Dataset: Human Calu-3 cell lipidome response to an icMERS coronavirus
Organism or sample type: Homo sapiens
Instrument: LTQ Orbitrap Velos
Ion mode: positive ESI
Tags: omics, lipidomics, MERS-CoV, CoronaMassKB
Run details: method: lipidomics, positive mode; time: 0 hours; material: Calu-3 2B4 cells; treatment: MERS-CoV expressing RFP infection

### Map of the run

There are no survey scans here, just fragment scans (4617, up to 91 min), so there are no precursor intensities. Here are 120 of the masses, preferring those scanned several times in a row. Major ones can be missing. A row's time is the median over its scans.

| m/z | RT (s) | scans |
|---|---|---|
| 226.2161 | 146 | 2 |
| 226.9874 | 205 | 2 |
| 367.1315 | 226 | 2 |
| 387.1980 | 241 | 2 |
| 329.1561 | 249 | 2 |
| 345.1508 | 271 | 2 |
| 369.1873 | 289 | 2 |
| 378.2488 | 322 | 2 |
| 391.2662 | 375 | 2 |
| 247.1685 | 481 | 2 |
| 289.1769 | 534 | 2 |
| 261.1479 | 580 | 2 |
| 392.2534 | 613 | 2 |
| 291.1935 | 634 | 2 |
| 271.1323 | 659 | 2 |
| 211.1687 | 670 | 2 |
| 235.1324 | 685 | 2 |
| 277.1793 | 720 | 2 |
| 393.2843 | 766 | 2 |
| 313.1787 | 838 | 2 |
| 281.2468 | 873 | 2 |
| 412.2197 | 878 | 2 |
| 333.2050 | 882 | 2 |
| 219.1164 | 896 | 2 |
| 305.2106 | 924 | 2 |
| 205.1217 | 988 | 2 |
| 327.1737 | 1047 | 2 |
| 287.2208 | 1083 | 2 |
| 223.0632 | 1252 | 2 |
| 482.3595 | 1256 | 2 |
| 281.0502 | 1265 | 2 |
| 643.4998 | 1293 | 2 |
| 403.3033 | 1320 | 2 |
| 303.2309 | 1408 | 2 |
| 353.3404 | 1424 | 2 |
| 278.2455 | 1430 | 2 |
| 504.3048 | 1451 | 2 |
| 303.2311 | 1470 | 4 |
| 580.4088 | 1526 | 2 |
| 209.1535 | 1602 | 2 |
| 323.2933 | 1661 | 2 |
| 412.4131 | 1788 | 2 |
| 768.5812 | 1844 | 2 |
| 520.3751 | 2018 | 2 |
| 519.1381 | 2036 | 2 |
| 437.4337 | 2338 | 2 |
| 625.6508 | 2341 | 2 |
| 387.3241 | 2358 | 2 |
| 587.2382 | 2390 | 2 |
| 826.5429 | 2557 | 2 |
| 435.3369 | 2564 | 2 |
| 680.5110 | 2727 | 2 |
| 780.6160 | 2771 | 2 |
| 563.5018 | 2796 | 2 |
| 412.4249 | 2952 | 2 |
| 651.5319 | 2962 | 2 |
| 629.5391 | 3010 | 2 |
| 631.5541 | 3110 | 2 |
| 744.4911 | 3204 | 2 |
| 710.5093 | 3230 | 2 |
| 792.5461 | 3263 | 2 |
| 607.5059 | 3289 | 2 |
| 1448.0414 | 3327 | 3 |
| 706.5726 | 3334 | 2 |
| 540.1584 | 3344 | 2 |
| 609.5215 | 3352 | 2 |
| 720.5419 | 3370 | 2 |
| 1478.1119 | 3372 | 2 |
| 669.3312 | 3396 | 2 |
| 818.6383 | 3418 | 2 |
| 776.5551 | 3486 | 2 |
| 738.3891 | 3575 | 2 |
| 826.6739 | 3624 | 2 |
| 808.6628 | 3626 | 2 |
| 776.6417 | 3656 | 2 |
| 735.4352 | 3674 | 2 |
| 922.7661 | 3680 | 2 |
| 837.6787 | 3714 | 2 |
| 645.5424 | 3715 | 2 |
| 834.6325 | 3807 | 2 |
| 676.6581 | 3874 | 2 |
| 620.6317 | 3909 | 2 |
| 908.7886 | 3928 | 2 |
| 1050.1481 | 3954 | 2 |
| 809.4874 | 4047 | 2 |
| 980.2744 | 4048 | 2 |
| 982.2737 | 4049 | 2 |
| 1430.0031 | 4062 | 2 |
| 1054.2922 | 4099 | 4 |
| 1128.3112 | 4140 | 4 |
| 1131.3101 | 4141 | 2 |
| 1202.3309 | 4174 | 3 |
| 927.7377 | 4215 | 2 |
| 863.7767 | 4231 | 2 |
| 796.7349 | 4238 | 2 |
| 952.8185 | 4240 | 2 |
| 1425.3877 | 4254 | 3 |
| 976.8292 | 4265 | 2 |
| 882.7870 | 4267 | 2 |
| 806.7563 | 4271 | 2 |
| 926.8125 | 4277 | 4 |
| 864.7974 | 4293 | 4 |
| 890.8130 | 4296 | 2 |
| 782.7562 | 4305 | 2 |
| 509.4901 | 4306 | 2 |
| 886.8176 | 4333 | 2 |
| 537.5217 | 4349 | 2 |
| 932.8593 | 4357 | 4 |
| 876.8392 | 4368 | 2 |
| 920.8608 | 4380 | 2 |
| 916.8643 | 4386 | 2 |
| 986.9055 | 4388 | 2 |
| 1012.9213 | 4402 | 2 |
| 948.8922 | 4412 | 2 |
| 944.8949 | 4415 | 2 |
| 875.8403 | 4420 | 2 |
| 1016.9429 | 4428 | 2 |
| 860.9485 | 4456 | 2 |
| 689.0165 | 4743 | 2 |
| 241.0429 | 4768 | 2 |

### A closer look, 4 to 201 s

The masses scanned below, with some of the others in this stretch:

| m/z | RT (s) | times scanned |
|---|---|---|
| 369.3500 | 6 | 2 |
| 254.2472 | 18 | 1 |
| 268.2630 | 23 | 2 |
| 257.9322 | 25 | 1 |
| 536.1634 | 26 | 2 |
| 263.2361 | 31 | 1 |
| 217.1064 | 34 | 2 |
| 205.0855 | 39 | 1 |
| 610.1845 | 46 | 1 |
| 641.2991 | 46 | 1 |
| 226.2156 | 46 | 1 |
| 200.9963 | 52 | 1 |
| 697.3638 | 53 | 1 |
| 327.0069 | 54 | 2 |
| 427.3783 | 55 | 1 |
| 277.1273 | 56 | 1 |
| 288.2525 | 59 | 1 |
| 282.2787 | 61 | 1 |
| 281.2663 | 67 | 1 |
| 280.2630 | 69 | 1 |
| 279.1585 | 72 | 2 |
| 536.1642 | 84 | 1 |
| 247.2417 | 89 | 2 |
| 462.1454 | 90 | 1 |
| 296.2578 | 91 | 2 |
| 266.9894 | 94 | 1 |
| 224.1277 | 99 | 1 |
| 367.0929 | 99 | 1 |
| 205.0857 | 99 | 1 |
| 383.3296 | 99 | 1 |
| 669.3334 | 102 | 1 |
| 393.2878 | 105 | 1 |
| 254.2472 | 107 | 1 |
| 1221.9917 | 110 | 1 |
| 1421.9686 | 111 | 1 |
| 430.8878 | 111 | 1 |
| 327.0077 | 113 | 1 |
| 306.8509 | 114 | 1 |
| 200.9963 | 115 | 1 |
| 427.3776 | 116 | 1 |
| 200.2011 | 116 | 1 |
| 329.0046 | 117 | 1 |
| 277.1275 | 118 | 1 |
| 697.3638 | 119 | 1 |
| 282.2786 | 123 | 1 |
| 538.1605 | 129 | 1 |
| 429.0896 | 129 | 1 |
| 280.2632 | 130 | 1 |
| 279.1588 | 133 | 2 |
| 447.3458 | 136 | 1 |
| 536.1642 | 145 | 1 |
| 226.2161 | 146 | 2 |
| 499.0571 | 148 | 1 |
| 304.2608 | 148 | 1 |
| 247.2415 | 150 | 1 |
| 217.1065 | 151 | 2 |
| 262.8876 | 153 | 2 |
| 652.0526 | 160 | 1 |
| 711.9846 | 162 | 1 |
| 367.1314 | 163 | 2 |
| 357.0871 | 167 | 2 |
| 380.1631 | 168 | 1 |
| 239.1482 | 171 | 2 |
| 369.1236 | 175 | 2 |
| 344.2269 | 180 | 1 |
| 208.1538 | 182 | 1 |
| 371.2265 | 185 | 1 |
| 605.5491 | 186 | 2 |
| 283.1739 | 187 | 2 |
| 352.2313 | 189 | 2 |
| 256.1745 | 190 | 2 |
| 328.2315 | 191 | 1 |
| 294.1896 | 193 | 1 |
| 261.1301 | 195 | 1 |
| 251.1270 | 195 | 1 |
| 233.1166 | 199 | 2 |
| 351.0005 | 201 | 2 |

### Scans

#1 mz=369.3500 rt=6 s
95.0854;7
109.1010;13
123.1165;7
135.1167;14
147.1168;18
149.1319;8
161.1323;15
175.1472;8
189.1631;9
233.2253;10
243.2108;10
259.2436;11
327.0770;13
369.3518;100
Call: Composition C27H45+; not identified further. (p = 0.99).
Peaks:
  m/z 369.3518 C27H45+ precursor
  m/z 243.2108 C18H27+
  m/z 233.2253 C17H29+
  m/z 189.1631 C14H21+
  m/z 175.1472 C13H19+
  m/z 161.1323 C12H17+
  m/z 149.1319 C11H17+
  m/z 147.1168 C11H15+
  m/z 135.1167 C10H15+
  m/z 123.1165 C9H15+
  m/z 109.1010 C8H13+
  m/z 95.0854 C7H11+

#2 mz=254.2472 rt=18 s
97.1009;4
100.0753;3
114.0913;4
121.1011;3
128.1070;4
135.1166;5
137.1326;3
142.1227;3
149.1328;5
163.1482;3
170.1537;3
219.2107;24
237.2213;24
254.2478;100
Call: C16H32NO+; most likely C16H31NO as [M+H]+. No structure assigned. (p = 0.91). Class: Fatty Acyls.
Peaks:
  m/z 254.2478 C16H32NO+ precursor
  m/z 237.2213 C16H29O+ loss of NH3
  m/z 219.2107 C16H27+ loss of H2O + NH3
  m/z 170.1537 C10H20NO+ loss of C6H12
  m/z 142.1227 C8H16NO+
  m/z 137.1326 C10H17+
  m/z 135.1166 C10H15+
  m/z 128.1070 C7H14NO+
  m/z 121.1011 C9H13+
  m/z 114.0913 C6H12NO+
  m/z 100.0753 C5H10NO+
  m/z 97.1009 C7H13+

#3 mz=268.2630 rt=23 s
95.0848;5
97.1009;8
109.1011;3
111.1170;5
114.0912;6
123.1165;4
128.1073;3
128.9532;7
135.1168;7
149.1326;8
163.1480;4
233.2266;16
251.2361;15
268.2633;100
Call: Composition C17H34NO+; not identified further. (p = 0.97).
Peaks:
  m/z 268.2633 C17H34NO+ precursor
  m/z 251.2361 C17H31O+ loss of NH3
  m/z 233.2266 C17H29+ loss of H2O + NH3
  m/z 135.1168 C10H15+
  m/z 128.1073 C7H14NO+
  m/z 123.1165 C9H15+
  m/z 114.0912 C6H12NO+
  m/z 111.1170 C8H15+
  m/z 109.1011 C8H13+
  m/z 97.1009 C7H13+
  m/z 95.0848 C7H11+

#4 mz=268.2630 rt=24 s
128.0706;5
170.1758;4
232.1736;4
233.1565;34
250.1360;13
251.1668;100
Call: Composition C17H34NO+; not identified further. This scan alone may not settle the call. Some main peaks are unassigned, so the spectrum may be mixed.

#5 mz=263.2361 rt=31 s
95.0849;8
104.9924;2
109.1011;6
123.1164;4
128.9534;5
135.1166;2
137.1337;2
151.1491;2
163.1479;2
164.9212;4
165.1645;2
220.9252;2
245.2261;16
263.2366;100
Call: Composition C18H31O+; not identified further. (p = 1.00).
Peaks:
  m/z 263.2366 C18H31O+ precursor
  m/z 245.2261 C18H29+ loss of H2O
  m/z 165.1645 C12H21+ loss of C6H10O
  m/z 163.1479 C12H19+
  m/z 151.1491 C11H19+
  m/z 135.1166 C10H15+
  m/z 123.1164 C9H15+
  m/z 109.1011 C8H13+
  m/z 95.0849 C7H11+

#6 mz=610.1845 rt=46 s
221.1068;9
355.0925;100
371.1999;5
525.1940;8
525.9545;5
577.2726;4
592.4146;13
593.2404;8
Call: Likely siloxane background ion. This scan alone may not settle the call. (p = 0.89)

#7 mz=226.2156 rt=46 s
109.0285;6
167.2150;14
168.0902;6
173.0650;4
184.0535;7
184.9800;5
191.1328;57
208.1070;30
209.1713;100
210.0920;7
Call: Composition C14H28NO+; not identified further. This scan alone may not settle the call. Some main peaks are unassigned, so the spectrum may be mixed.

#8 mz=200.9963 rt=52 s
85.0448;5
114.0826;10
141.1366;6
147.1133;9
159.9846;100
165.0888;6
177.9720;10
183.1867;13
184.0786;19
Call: Likely inorganic or metal-containing ion. This scan alone may not settle the call. (p = 0.78)

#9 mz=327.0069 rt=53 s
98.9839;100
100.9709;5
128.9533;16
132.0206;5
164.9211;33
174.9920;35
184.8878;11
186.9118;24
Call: Best ion formula, uncertain: C9H19Cl3O4P+. (p = 0.57). Class: Organic phosphoric acids and derivatives.
Chance of each structure for C9H18Cl3O4P [M+H]+:
  Tris(1-chloro-2-propyl)phosphate, CC(CCl)OP(=O)(OC(C)CCl)OC(C)CCl (0.20)
  something else (0.80)

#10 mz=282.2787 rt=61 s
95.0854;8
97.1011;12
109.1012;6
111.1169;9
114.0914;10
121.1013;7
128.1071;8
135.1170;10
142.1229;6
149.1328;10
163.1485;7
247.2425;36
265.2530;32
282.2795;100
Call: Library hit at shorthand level: FA 18:1 amide | C18H35NO | [M+H]+. The chain is known only by its carbons and double bonds. (fatty acid amide).
Peaks:
  m/z 282.2795 C18H36NO+ precursor
  m/z 265.2530 C18H33O+ loss of NH3
  m/z 247.2425 C18H31+ loss of H2O + NH3
  m/z 149.1328 C11H17+
  m/z 142.1229 C8H16NO+
  m/z 135.1170 C10H15+
  m/z 128.1071 C7H14NO+
  m/z 121.1013 C9H13+
  m/z 114.0914 C6H12NO+
  m/z 111.1169 C8H15+
  m/z 109.1012 C8H13+
  m/z 97.1011 C7H13+
  m/z 95.0854 C7H11+

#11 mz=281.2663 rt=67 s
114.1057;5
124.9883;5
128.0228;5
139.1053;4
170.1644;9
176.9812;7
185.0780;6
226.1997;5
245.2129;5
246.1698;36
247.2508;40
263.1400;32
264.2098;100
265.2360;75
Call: Best ion formula, uncertain: C18H34NO+. What was isolated is the M+1 isotope of that ion.

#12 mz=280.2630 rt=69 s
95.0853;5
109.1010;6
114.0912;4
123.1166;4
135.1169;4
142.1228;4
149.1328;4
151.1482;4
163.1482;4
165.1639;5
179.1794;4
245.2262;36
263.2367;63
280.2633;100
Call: Composition C18H34NO+; not identified further. (p = 1.00). Class: Fatty Acyls.
Peaks:
  m/z 280.2633 C18H34NO+ precursor
  m/z 263.2367 C18H31O+ loss of NH3
  m/z 245.2262 C18H29+ loss of H2O + NH3
  m/z 179.1794 C13H23+
  m/z 165.1639 C12H21+
  m/z 163.1482 C12H19+
  m/z 151.1482 C11H19+
  m/z 149.1328 C11H17+
  m/z 142.1228 C8H16NO+
  m/z 135.1169 C10H15+
  m/z 123.1166 C9H15+
  m/z 114.0912 C6H12NO+
  m/z 109.1010 C8H13+
  m/z 95.0853 C7H11+

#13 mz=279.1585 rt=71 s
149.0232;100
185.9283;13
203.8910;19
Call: C16H23O4+; most likely C16H22O4 as [M+H]+. No structure assigned. (p = 0.77). Class: Benzene and substituted derivatives.
Chance of each structure for C16H22O4 [M+H]+:
  Dibutyl phthalate, CCCCOC(=O)c1ccccc1C(=O)OCCCC (0.27)
  Diisobutyl phthalate, CC(C)COC(=O)c1ccccc1C(=O)OCC(C)C (0.07)
  Octyl hydrogen phthalate, CCCCCCCCOC(=O)c1ccccc1C(=O)O (0.05)
  something else (0.61)
Peaks:
  m/z 149.0232 C8H5O3+

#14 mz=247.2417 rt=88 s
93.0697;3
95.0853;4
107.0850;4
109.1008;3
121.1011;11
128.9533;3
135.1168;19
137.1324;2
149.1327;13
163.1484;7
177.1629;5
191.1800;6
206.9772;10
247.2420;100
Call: Composition C18H31+; not identified further. (p = 1.00).
Peaks:
  m/z 247.2420 C18H31+ precursor
  m/z 191.1800 C14H23+ loss of C4H8
  m/z 177.1629 C13H21+ loss of C5H10
  m/z 163.1484 C12H19+ loss of C6H12
  m/z 149.1327 C11H17+ loss of C7H14
  m/z 137.1324 C10H17+
  m/z 135.1168 C10H15+
  m/z 121.1011 C9H13+
  m/z 109.1008 C8H13+
  m/z 107.0850 C8H11+
  m/z 95.0853 C7H11+
  m/z 93.0697 C7H9+

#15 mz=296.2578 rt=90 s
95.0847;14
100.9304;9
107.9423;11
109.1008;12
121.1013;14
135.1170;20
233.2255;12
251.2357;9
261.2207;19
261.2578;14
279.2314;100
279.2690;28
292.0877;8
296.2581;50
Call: Composition C18H34NO2+; not identified further. (p = 0.98).
Peaks:
  m/z 296.2581 C18H34NO2+ precursor
  m/z 279.2314 C18H31O2+ loss of NH3
  m/z 261.2207 C18H29O+ loss of H2O + NH3
  m/z 251.2357 C17H31O+ loss of CH3NO
  m/z 233.2255 C17H29+ loss of CH5NO2
  m/z 135.1170 C10H15+
  m/z 121.1013 C9H13+
  m/z 109.1008 C8H13+
  m/z 95.0847 C7H11+

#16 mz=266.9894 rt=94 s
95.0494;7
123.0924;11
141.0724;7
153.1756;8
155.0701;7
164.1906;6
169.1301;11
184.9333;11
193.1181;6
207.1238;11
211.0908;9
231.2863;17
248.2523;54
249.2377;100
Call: No confident formula. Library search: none.

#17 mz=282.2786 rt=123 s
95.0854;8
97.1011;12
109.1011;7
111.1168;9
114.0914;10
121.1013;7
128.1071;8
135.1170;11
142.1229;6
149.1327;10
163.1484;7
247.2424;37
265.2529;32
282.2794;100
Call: Lipid FA 18:1 amide (C18H35NO, [M+H]+), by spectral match. The chain is known only by its carbons and double bonds. Class: fatty acid amide.
Peaks:
  m/z 282.2794 C18H36NO+ precursor
  m/z 265.2529 C18H33O+ loss of NH3
  m/z 247.2424 C18H31+ loss of H2O + NH3
  m/z 149.1327 C11H17+
  m/z 142.1229 C8H16NO+
  m/z 135.1170 C10H15+
  m/z 128.1071 C7H14NO+
  m/z 121.1013 C9H13+
  m/z 114.0914 C6H12NO+
  m/z 111.1168 C8H15+
  m/z 109.1011 C8H13+
  m/z 97.1011 C7H13+
  m/z 95.0854 C7H11+

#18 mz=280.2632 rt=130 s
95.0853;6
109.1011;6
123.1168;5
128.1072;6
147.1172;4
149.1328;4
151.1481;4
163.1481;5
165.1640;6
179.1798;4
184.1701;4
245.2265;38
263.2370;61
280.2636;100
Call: Composition C18H34NO+; not identified further. (p = 1.00). Class: Fatty Acyls.
Peaks:
  m/z 280.2636 C18H34NO+ precursor
  m/z 263.2370 C18H31O+ loss of NH3
  m/z 245.2265 C18H29+ loss of H2O + NH3
  m/z 184.1701 C11H22NO+ loss of C7H12
  m/z 179.1798 C13H23+
  m/z 165.1640 C12H21+
  m/z 163.1481 C12H19+
  m/z 151.1481 C11H19+
  m/z 149.1328 C11H17+
  m/z 147.1172 C11H15+
  m/z 128.1072 C7H14NO+
  m/z 123.1168 C9H15+
  m/z 109.1011 C8H13+
  m/z 95.0853 C7H11+

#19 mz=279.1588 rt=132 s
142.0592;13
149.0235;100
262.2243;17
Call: C16H23O4+; most likely C16H22O4 as [M+H]+. No structure assigned. (p = 0.77).
Chance of each structure for C16H22O4 [M+H]+:
  Dibutyl phthalate, CCCCOC(=O)c1ccccc1C(=O)OCCCC (0.27)
  Diisobutyl phthalate, CC(C)COC(=O)c1ccccc1C(=O)OCC(C)C (0.04)
  Octyl hydrogen phthalate, CCCCCCCCOC(=O)c1ccccc1C(=O)O (0.04)
  something else (0.65)
Peaks:
  m/z 149.0235 C8H5O3+

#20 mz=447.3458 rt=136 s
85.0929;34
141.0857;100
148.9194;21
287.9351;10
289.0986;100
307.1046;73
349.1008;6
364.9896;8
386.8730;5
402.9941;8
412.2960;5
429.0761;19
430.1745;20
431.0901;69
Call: Best ion formula, uncertain: C28H47O4+. This scan alone may not settle the call. Some main peaks are unassigned, so the spectrum may be mixed.

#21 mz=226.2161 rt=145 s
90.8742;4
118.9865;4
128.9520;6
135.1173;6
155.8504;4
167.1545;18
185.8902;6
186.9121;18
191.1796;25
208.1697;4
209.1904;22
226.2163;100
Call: Best ion formula, uncertain: C14H28NO+. The call may need more than this one scan.

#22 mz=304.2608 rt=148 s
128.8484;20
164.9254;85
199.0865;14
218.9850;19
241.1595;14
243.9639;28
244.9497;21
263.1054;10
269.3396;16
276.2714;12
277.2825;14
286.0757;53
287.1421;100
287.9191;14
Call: Best ion formula, uncertain: C18H35NNaO+. Another ion of the same compound would help confirm this. Some main peaks are unassigned, so the spectrum may be mixed.

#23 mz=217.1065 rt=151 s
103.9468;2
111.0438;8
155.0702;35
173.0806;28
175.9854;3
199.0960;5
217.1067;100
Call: Best ion formula, uncertain: C10H17O5+. The call may need more than this one scan. (p = 0.79).
Chance of each structure:
  bis(2-hydroxyethyl) hexanedioate, O=C(CCCCC(=O)OCCO)OCCO as [M+H-H2O]+ (0.10)
  Lactone G (AA-DEG), O=C1CCCCC(=O)OCCOCCO1 as [M+H]+ (0.10)
  6-[2-(2-hydroxyethoxy)ethoxy]-6-oxohexanoic acid, O=C(O)CCCCC(=O)OCCOCCO as [M+H-H2O]+ (0.07)
  something else (0.73)
Peaks:
  m/z 217.1067 C10H17O5+ precursor
  m/z 199.0960 C10H15O4+ loss of H2O
  m/z 173.0806 C8H13O4+ loss of C2H4O
  m/z 155.0702 C8H11O3+ loss of C2H6O2
  m/z 111.0438 C6H7O2+

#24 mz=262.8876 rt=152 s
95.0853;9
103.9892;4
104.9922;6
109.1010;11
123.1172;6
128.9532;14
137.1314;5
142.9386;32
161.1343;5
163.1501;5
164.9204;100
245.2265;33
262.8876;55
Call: Likely inorganic or metal-containing ion. (p = 0.80)

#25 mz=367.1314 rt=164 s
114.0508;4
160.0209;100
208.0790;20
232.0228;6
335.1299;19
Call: Tentatively COC(=O)C(NC(=O)Cc1ccccc1)C1NC(C(=O)O)C(C)(C)S1 (C17H22N2O5S, [M+H]+). This scan alone may not settle the call. (p = 0.67).
Chance of each structure for C17H22N2O5S [M+H]+:
  COC(=O)C(NC(=O)Cc1ccccc1)C1NC(C(=O)O)C(C)(C)S1 (0.67)
  something else (0.33)
Peaks:
  m/z 208.0790 C11H14NOS+
  m/z 160.0209 C9H6NS+

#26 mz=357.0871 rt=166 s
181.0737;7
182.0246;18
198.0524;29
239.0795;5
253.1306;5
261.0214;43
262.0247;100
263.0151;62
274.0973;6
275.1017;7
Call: Composition C16H18N2NaO4S+; not identified further.

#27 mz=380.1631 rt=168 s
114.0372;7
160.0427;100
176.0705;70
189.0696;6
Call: Best ion formula, uncertain: C18H26N3O4S+. This scan alone may not settle the call. (p = 0.67).
Peaks:
  m/z 176.0705 C10H10NO2+
  m/z 160.0427 C6H10NO2S+
  m/z 114.0372 C5H8NS+

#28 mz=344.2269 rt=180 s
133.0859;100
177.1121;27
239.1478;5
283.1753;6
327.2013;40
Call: heptaethylene glycol, OCCOCCOCCOCCOCCOCCOCCO; C14H30O8, [M+NH4]+. No standard was run. (p = 0.99). Class: Organooxygen compounds.
Chance of each structure for C14H30O8 [M+NH4]+:
  heptaethylene glycol, OCCOCCOCCOCCOCCOCCOCCO (0.99)
  something else (0.01)
Peaks:
  m/z 327.2013 C14H31O8+ loss of NH3
  m/z 283.1753 C12H27O7+ (*OCCOCCOCCOCCOCCOCCO)
  m/z 239.1478 C10H23O6+ (*OCCOCCOCCOCCOCCO)
  m/z 177.1121 C8H17O4+ (*CCOCCOCCOCCO)
  m/z 133.0859 C6H13O3+ (*CCOCCOCCO)

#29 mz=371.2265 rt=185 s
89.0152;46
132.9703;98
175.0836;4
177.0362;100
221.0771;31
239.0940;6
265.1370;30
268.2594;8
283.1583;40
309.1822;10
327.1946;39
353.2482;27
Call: Best ion formula, uncertain: C16H35O9+. Another ion of the same compound would help confirm this. Some main peaks are unassigned, so the spectrum may be mixed.

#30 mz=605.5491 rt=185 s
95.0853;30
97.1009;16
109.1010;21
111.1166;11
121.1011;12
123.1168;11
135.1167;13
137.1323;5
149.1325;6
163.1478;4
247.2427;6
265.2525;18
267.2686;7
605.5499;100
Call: C39H73O4+; most likely C39H74O5 as [M+H-H2O]+. No structure assigned. (p = 0.95). Class: Glycerolipids.
Peaks:
  m/z 605.5499 C39H73O4+ precursor
  m/z 267.2686 C18H35O+
  m/z 265.2525 C18H33O+
  m/z 247.2427 C18H31+
  m/z 163.1478 C12H19+
  m/z 149.1325 C11H17+
  m/z 137.1323 C10H17+
  m/z 135.1167 C10H15+
  m/z 123.1168 C9H15+
  m/z 121.1011 C9H13+
  m/z 111.1166 C8H15+
  m/z 109.1010 C8H13+
  m/z 97.1009 C7H13+
  m/z 95.0853 C7H11+

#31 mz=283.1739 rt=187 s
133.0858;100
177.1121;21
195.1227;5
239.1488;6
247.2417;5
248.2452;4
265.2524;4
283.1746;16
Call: Hexaethylene glycol, OCCOCCOCCOCCOCCOCCO; C12H26O7, [M+H]+. No standard was run. (p = 0.94). Class: Organooxygen compounds.
Chance of each structure for C12H26O7 [M+H]+:
  Hexaethylene glycol, OCCOCCOCCOCCOCCOCCO (0.94)
  something else (0.06)
Peaks:
  m/z 283.1746 C12H27O7+ precursor
  m/z 239.1488 C10H23O6+ loss of C2H4O
  m/z 195.1227 C8H19O5+ (*OCCOCCOCCOCCO)
  m/z 177.1121 C8H17O4+ (*CCOCCOCCOCCO)
  m/z 133.0858 C6H13O3+ (*CCOCCOCCO)

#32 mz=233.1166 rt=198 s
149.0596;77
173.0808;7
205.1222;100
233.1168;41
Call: Composition C14H17O3+; not identified further. (p = 1.00).
Peaks:
  m/z 233.1168 C14H17O3+ precursor
  m/z 205.1222 C13H17O2+ loss of CO
  m/z 149.0596 C9H9O2+ loss of C5H8O

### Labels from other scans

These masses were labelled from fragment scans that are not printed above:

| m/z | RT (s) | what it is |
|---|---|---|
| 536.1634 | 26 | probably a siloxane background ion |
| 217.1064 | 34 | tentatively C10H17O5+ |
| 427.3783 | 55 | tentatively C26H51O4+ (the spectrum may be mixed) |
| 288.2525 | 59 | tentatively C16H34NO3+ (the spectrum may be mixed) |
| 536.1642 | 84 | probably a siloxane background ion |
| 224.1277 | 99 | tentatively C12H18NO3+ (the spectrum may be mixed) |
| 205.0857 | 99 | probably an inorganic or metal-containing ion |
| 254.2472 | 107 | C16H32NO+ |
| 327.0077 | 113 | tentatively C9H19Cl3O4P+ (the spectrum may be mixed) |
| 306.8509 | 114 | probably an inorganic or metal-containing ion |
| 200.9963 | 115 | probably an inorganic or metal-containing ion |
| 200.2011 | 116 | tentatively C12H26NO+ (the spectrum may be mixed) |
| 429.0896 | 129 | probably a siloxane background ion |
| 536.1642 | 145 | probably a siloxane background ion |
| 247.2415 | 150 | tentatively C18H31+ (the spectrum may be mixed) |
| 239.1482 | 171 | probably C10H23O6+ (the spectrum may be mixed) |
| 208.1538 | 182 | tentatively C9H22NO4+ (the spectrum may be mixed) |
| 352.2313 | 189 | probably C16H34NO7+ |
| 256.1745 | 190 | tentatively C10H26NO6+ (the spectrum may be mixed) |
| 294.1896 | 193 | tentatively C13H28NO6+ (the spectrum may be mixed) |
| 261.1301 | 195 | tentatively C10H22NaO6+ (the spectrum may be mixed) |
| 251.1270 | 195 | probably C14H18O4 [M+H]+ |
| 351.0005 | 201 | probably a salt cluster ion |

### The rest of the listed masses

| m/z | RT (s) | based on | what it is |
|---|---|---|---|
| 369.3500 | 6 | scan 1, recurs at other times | C27H45+ (perhaps background, or a peak's tail) |
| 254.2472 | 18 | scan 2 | probably C16H31NO [M+H]+ |
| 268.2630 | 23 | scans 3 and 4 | C17H34NO+ |
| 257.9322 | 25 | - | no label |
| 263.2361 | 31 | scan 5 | C18H31O+ |
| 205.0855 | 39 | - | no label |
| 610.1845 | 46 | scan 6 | probably a siloxane background ion |
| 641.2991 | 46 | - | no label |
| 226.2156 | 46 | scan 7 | probably C14H28NO+ (the spectrum may be mixed) |
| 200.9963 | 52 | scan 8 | probably an inorganic or metal-containing ion |
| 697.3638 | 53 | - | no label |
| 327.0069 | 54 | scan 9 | tentatively C9H19Cl3O4P+ |
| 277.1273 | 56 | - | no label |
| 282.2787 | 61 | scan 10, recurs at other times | putatively FA 18:1 amide, C18H35NO [M+H]+, usually a lab contaminant (perhaps background, or a peak's tail) |
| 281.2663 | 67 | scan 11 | perhaps an isotope peak of C18H34NO+ |
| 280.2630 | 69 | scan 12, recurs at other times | C18H34NO+ (perhaps background, or a peak's tail) |
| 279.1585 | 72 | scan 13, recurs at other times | probably C16H22O4 [M+H]+ (perhaps background, or a peak's tail) |
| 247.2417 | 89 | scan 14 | C18H31+ |
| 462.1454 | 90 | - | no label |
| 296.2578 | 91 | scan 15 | C18H34NO2+ |
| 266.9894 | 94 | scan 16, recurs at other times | no label (perhaps background, or a peak's tail) |
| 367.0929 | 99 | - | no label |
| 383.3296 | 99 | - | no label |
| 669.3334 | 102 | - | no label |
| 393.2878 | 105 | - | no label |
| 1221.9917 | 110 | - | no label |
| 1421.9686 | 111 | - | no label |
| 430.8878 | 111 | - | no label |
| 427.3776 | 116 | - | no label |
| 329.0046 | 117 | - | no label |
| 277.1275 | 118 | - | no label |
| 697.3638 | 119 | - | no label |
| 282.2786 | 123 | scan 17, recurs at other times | putatively FA 18:1 amide, C18H35NO [M+H]+, usually a lab contaminant (perhaps background, or a peak's tail) |
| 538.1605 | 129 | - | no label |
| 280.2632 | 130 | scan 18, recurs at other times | C18H34NO+ (perhaps background, or a peak's tail) |
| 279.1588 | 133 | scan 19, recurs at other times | probably C16H22O4 [M+H]+ (perhaps background, or a peak's tail) |
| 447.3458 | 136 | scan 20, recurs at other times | tentatively C28H47O4+ (the spectrum may be mixed) (perhaps background, or a peak's tail) |
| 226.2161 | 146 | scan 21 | tentatively C14H28NO+ |
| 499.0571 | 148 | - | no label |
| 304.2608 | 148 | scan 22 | tentatively C18H35NNaO+ (the spectrum may be mixed) |
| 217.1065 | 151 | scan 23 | tentatively C10H17O5+ |
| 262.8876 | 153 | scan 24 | probably an inorganic or metal-containing ion |
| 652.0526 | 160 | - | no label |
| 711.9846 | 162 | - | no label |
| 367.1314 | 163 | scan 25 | tentatively COC(=O)C(NC(=O)Cc1ccccc1)C1NC(C(=O)O)C(C)(C)S1, C17H22N2O5S [M+H]+ |
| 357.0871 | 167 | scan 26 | probably C16H18N2NaO4S+ |
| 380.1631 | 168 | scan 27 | tentatively C18H26N3O4S+ |
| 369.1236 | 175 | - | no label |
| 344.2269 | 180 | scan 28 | heptaethylene glycol, C14H30O8 [M+NH4]+, usually a lab contaminant |
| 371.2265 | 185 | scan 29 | tentatively C16H35O9+ (the spectrum may be mixed) |
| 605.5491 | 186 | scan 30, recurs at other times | probably C39H74O5 [M+H-H2O]+ (perhaps background, or a peak's tail) |
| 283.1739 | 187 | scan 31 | Hexaethylene glycol, C12H26O7 [M+H]+, usually a lab contaminant |
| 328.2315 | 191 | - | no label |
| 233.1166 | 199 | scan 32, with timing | probably [M+H-H2O]+ of the molecule that gives 251.1270 (C14H18O4) |

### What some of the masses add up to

- At 195 s, 2 masses probably come from one molecule, C14H18O4: 251.1270 [M+H]+ and 233.1166 [M+H-H2O]+.